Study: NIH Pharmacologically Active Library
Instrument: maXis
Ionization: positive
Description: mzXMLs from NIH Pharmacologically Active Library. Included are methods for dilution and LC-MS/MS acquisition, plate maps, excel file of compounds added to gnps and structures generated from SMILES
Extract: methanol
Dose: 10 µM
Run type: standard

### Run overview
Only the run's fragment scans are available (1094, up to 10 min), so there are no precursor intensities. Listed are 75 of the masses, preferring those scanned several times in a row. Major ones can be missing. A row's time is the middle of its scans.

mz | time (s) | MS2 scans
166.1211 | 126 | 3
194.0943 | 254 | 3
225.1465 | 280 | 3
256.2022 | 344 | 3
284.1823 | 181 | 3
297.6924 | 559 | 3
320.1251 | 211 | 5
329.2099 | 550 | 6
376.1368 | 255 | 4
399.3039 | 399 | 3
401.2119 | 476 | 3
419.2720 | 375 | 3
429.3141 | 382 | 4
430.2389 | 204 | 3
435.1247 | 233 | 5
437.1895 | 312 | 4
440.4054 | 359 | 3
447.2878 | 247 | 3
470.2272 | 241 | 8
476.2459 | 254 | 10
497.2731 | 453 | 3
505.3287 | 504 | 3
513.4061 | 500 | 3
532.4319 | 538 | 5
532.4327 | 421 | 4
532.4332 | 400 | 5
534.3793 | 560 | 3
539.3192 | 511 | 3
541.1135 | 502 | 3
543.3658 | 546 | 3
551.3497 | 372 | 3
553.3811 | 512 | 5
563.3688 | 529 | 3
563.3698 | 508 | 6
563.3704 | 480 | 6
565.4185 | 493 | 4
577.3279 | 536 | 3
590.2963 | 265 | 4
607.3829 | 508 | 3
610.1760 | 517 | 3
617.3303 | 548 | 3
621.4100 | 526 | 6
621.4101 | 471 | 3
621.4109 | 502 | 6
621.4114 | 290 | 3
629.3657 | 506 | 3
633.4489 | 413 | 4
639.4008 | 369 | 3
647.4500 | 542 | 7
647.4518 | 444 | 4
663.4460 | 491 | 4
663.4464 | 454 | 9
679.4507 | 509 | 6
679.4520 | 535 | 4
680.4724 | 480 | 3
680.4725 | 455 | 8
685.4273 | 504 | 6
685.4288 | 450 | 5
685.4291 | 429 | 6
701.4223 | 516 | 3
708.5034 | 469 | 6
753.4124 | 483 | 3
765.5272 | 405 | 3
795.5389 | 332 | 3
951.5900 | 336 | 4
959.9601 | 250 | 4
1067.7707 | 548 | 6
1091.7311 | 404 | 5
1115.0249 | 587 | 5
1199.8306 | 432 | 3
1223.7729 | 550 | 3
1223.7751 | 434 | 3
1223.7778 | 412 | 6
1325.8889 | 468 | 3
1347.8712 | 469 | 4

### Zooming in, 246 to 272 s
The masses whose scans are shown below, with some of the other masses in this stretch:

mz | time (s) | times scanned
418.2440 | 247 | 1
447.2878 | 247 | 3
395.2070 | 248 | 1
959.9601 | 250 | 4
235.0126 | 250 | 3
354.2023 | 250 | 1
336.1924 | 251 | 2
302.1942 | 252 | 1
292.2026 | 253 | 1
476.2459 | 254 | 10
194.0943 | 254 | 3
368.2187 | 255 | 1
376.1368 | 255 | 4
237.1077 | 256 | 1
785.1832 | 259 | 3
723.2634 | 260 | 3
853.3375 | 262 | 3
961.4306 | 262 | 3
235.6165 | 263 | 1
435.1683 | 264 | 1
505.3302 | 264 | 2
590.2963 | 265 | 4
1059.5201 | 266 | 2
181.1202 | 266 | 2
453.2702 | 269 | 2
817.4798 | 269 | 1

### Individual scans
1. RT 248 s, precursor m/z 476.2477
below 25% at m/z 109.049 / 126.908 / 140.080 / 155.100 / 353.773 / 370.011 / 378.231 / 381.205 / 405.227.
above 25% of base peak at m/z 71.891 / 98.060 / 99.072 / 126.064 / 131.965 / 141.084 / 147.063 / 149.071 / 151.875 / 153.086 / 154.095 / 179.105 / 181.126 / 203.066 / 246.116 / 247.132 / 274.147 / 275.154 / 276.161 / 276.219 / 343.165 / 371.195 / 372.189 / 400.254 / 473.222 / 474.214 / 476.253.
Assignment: [M+H]+ of C29H31F2N3O; best candidate, uncertain: Fluspirilen, O=C1NCN(c2ccccc2)C12CCN(CCCC(c1ccc(F)cc1)c1ccc(F)cc1)CC2. Confidence 0.56.
Peak assignments:
  98.060 = C5H8NO+
  126.064 = C5H8N3O+
  140.080 = C6H10N3O+
  141.084 = C4H11F2N2O+
  147.063 = C7H9F2O+
  149.071 = C8H9N2O+
  203.066 = C13H9F2+
  371.195 = C22H25F2N2O+
  381.205 = C25H27F2O+
  476.253 = C29H32F2N3O+ precursor
Candidates for C29H31F2N3O [M+H]+, with the chance of each:
  Fluspirilen, O=C1NCN(c2ccccc2)C12CCN(CCCC(c1ccc(F)cc1)c1ccc(F)cc1)CC2: 56%
  something else: 44%

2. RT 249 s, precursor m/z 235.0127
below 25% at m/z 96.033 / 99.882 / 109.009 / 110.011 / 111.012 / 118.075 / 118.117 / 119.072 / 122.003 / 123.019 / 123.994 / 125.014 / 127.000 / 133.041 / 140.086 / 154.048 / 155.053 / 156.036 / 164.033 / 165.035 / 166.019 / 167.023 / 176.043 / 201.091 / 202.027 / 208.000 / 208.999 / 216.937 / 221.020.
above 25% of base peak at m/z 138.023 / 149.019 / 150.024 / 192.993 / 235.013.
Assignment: [M+H]+ of C8H5F3N2OS; best candidate, uncertain: Riluzole, Nc1nc2ccc(OC(F)(F)F)cc2s1. Confidence 0.56. Likely class: Benzothiazoles.
Peak assignments:
  125.014 = C5H2FN2O+
  164.033 = C6H5F3NO+
  192.993 = C7H4F3OS+
  208.999 = C6H4F3N2OS+
  235.013 = C8H6F3N2OS+ precursor
Candidates for C8H5F3N2OS [M+H]+, with the chance of each:
  Riluzole, Nc1nc2ccc(OC(F)(F)F)cc2s1: 56%
  5-(trifluoromethoxy)-1,3-benzothiazol-2-amine, Nc1nc2cc(OC(F)(F)F)ccc2s1: 4%
  something else: 40%

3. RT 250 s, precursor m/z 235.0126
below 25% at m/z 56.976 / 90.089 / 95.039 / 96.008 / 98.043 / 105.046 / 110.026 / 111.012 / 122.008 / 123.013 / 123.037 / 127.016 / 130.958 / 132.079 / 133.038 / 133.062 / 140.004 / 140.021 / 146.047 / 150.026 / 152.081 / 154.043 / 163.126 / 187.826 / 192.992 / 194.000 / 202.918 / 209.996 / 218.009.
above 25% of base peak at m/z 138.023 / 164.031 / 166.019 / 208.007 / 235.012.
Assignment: [M+H]+ of C8H5F3N2OS; best candidate, uncertain: Riluzole, Nc1nc2ccc(OC(F)(F)F)cc2s1. Confidence 0.56. Likely class: Benzothiazoles.
Peak assignments:
  133.038 = C7H5N2O+
  164.031 = C6H5F3NO+
  192.992 = C7H4F3OS+
  235.012 = C8H6F3N2OS+ precursor
Candidates for C8H5F3N2OS [M+H]+, with the chance of each:
  Riluzole, Nc1nc2ccc(OC(F)(F)F)cc2s1: 56%
  5-(trifluoromethoxy)-1,3-benzothiazol-2-amine, Nc1nc2cc(OC(F)(F)F)ccc2s1: 4%
  something else: 40%

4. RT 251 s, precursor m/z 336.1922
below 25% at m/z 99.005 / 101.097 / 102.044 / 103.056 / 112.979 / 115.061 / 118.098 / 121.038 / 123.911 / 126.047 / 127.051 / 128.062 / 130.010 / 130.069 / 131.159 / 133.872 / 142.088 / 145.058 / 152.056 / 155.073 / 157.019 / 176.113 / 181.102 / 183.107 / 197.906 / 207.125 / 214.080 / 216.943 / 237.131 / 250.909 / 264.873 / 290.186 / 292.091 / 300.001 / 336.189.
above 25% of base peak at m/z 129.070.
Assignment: Tentatively O=C(O)C1CCCN(CCC=C(c2ccccc2)c2ccccc2)C1 or a related isomer (C22H25NO2, [M+H]+).

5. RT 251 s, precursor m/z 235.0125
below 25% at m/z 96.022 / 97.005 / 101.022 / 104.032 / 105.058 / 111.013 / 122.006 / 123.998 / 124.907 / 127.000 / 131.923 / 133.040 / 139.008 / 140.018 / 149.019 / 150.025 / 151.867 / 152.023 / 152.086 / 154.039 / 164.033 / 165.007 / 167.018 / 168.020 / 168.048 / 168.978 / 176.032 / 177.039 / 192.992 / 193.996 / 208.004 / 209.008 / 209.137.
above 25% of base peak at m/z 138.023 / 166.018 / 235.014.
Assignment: Best structure, with high confidence: Riluzole, Nc1nc2ccc(OC(F)(F)F)cc2s1 (C8H5F3N2OS, [M+H]+). Confidence 0.95.
Peak assignments:
  104.032 = C4H4F2N+
  133.040 = C7H5N2O+
  164.033 = C6H5F3NO+
  176.032 = C7H5F3NO+
  192.992 = C7H4F3OS+
  208.004 = C7H5F3NOS+
  235.014 = C8H6F3N2OS+ precursor
Candidates for C8H5F3N2OS [M+H]+, with the chance of each:
  Riluzole, Nc1nc2ccc(OC(F)(F)F)cc2s1: 95%
  something else: 5%

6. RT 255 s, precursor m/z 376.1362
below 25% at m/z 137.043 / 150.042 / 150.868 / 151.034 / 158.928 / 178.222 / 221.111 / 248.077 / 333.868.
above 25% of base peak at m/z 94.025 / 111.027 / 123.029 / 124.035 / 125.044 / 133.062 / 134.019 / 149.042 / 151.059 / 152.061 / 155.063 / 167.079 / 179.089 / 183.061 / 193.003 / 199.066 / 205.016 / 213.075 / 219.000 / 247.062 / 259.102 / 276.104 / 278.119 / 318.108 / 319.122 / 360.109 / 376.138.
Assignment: [M+H]+ of C20H25NO2S2, probably Tiagabine, Cc1ccsc1C(=CCCN1CCCC(C(=O)O)C1)c1sccc1C. Confidence 0.78.
Peak assignments:
  111.027 = C6H7S+
  123.029 = C4H11S2+
  137.043 = C8H9S+
  149.042 = C9H9S+
  150.042 = C5H12NS2+
  179.089 = C11H15S+
  213.075 = C11H17S2+
  247.062 = C14H15S2+
  248.077 = C10H18NO2S2+
  276.104 = C15H18NO2S+
  278.119 = C15H20NO2S+
  360.109 = C19H22NO2S2+
  376.138 = C20H26NO2S2+ precursor
Candidates for C20H25NO2S2 [M+H]+, with the chance of each:
  Tiagabine, Cc1ccsc1C(=CCCN1CCCC(C(=O)O)C1)c1sccc1C: 78%
  Cc1ccc(C(=CCCN2CCCC(C(=O)O)C2)c2ccc(C)s2)s1: 5%
  Cc1csc(C(=CCCN2CCCC(C(=O)O)C2)c2cc(C)cs2)c1: 3%
  something else: 14%

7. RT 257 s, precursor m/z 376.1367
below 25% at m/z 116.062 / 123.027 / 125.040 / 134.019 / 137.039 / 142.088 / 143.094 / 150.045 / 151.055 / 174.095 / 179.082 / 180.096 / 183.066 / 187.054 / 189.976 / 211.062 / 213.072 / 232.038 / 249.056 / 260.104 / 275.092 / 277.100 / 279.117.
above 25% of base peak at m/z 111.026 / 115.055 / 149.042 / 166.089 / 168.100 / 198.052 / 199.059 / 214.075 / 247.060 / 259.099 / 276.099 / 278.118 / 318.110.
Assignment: [M+H]+ of C20H25NO2S2, probably Tiagabine, Cc1ccsc1C(=CCCN1CCCC(C(=O)O)C1)c1sccc1C. Confidence 0.89.
Peak assignments:
  111.026 = C6H7S+
  115.055 = C9H7+
  123.027 = C7H7S+
  142.088 = C7H12NO2+
  149.042 = C9H9S+
  166.089 = C6H16NO2S+
  168.100 = C9H14NO2+
  174.095 = C8H16NOS+
  211.062 = C11H15S2+
  213.072 = C14H13S+
  247.060 = C14H15S2+
  275.092 = C16H19S2+
  278.118 = C15H20NO2S+
  279.117 = C19H19S+
Candidates for C20H25NO2S2 [M+H]+, with the chance of each:
  Tiagabine, Cc1ccsc1C(=CCCN1CCCC(C(=O)O)C1)c1sccc1C: 89%
  something else: 11%

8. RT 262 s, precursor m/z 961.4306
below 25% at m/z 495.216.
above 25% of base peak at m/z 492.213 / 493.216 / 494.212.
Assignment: [2M+Na]+ of C25H32ClN5O2; best candidate, uncertain: nefazodone, CCc1nn(CCCN2CCN(c3cccc(Cl)c3)CC2)c(=O)n1CCOc1ccccc1. Another ion of the same compound would help confirm this. Confidence 0.63.

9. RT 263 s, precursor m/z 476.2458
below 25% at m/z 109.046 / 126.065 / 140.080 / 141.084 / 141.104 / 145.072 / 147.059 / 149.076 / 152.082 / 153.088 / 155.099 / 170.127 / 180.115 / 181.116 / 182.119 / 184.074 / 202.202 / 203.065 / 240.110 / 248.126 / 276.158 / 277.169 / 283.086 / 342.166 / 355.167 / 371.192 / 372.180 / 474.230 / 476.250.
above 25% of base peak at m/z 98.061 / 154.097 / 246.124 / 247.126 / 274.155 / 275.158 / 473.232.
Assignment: Ion formula probably C26H35FNO6+. Another ion of the same compound would help confirm this.

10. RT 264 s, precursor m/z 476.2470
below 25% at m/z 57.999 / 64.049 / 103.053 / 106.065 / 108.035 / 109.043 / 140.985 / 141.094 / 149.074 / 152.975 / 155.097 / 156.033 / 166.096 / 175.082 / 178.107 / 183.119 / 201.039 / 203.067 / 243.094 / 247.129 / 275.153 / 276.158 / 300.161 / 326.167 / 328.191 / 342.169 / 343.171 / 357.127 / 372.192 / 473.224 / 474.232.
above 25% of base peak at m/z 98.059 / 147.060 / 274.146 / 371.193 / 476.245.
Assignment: [M+H]+ of C29H31F2N3O, probably Fluspirilen, O=C1NCN(c2ccccc2)C12CCN(CCCC(c1ccc(F)cc1)c1ccc(F)cc1)CC2. Confidence 0.82.
Peak assignments:
  98.059 = C5H8NO+
  109.043 = C7H6F+ fluorobenzyl
  149.074 = C10H10F+
  166.096 = C8H12N3O+
  183.119 = C11H16FO+
  203.067 = C13H9F2+
  243.094 = C14H12FN2O+
  247.129 = C16H17F2+
  276.158 = C17H20F2N+
  342.169 = C21H22F2NO+
  476.245 = C29H32F2N3O+ precursor
Candidates for C29H31F2N3O [M+H]+, with the chance of each:
  Fluspirilen, O=C1NCN(c2ccccc2)C12CCN(CCCC(c1ccc(F)cc1)c1ccc(F)cc1)CC2: 82%
  O=C1NNC(c2ccccc2)C12CCN(CCCC(c1ccc(F)cc1)c1ccc(F)cc1)CC2: 4%
  something else: 14%

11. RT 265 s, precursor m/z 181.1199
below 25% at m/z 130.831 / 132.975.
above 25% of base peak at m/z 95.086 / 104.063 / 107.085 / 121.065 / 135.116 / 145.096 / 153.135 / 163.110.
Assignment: Ion formula probably C11H17O2+. Confidence 0.71.
Peak assignments:
  95.086 = C7H11+
  107.085 = C8H11+
  121.065 = C8H9O+
  135.116 = C10H15+
  163.110 = C11H15O+

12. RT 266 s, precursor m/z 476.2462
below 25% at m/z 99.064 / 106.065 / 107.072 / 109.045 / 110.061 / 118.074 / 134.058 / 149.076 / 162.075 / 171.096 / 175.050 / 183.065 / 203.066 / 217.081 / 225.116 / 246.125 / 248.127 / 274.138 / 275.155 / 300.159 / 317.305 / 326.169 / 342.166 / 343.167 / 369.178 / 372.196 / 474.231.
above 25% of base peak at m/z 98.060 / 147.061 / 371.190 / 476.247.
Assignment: Best structure, with high confidence: Fluspirilen, O=C1NCN(c2ccccc2)C12CCN(CCCC(c1ccc(F)cc1)c1ccc(F)cc1)CC2 (C29H31F2N3O, [M+H]+). Confidence 1.00.
Peak assignments:
  98.060 = C5H8NO+
  110.061 = C6H8NO+
  134.058 = C8H8NO+
  171.096 = C10H13F2+
  203.066 = C13H9F2+
  217.081 = C14H11F2+
  248.127 = C15H16F2N+
  274.138 = C17H18F2N+
  476.247 = C29H32F2N3O+ precursor
Candidates for C29H31F2N3O [M+H]+, with the chance of each:
  Fluspirilen, O=C1NCN(c2ccccc2)C12CCN(CCCC(c1ccc(F)cc1)c1ccc(F)cc1)CC2: 100%
  something else: 0%

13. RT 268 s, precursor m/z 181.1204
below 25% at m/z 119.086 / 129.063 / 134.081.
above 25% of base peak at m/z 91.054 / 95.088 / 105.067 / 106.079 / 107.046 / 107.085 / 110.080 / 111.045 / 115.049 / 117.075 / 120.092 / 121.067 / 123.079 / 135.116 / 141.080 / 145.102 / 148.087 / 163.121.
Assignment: Ion formula probably C11H17O2+. Confidence 0.55.
Peak assignments:
  91.054 = C7H7+
  107.085 = C8H11+
  111.045 = C6H7O2+
  119.086 = C9H11+
  123.079 = C8H11O+
  135.116 = C10H15+
  145.102 = C11H13+
Candidates for C11H16O2 [M+H]+, with the chance of each:
  Myrtenyl formate, CC1(C)C2CC=C(COC=O)C1C2: 13%
  something else: 87%

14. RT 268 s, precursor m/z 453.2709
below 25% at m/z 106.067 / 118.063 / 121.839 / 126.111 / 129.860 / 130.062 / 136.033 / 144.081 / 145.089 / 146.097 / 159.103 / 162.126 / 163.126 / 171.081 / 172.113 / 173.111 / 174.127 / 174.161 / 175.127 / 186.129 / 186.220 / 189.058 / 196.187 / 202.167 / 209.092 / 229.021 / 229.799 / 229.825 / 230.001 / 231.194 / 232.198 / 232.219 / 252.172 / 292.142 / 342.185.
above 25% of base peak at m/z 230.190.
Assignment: [M+H]+ of C27H36N2O4, probably Repaglinide, CCOc1cc(CC(=O)NC(CC(C)C)c2ccccc2N2CCCCC2)ccc1C(=O)O. Confidence 0.80.
Peak assignments:
  144.081 = C10H10N+
  146.097 = C10H12N+
  162.126 = C11H16N+
  172.113 = C12H14N+
  174.127 = C12H16N+
  230.190 = C16H24N+
Candidates for C27H36N2O4 [M+H]+, with the chance of each:
  Repaglinide, CCOc1cc(CC(=O)NC(CC(C)C)c2ccccc2N2CCCCC2)ccc1C(=O)O: 80%
  CCCCC(NC(=O)Cc1ccc(C(=O)O)c(OCC)c1)c1ccccc1N1CCCCC1: 4%
  CCOc1cc(C(=O)O)ccc1CC(=O)NC(CC(C)C)c1ccccc1N1CCCCC1: 4%
  something else: 12%

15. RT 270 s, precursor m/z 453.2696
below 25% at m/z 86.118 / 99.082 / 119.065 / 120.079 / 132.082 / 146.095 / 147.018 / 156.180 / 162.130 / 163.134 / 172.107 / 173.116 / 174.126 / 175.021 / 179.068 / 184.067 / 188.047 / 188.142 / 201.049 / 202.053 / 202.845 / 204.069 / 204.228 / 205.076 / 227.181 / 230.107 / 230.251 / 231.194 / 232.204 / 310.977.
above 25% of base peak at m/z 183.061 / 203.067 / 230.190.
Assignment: C28H35F2N2O+; most likely C28H34F2N2O as [M+H]+. No structure assigned. Confidence 0.79. Likely class: Benzene and substituted derivatives.
Peak assignments:
  146.095 = C10H12N+
  162.130 = C8H17FNO+
  201.049 = C13H7F2+
  203.067 = C13H9F2+
Candidates for C28H34F2N2O [M+H]+, with the chance of each:
  CN(CCCc1ccccc1)CCN(C)CCOC(c1ccc(F)cc1)c1ccc(F)cc1: 32%
  C=CC=C(C=C)CCCN1CCN(CCOC(c2ccc(F)cc2)c2ccc(F)cc2)CC1: 10%
  something else: 58%

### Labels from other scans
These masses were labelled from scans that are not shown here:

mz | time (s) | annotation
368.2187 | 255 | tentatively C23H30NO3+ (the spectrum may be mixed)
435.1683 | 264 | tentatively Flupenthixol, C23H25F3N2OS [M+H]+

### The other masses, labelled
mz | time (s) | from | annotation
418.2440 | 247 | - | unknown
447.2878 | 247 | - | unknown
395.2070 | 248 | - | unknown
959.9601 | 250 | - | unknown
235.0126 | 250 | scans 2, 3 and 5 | Riluzole, C8H5F3N2OS [M+H]+
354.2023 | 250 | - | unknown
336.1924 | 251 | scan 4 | tentatively O=C(O)C1CCCN(CCC=C(c2ccccc2)c2ccccc2)C1 or an isomer, C22H25NO2 [M+H]+
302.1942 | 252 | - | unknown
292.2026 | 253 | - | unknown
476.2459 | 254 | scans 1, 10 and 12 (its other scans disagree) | likely Fluspirilen, C29H31F2N3O [M+H]+
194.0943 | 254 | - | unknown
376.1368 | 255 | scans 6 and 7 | likely Tiagabine, C20H25NO2S2 [M+H]+
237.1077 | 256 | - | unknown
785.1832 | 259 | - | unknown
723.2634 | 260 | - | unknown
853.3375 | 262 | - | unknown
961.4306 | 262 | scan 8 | tentatively nefazodone, C25H32ClN5O2 [2M+Na]+
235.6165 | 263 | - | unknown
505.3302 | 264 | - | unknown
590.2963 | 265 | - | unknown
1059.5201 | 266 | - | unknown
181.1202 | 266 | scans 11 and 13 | tentatively C11H17O2+
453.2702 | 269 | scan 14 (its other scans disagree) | likely Repaglinide, C27H36N2O4 [M+H]+
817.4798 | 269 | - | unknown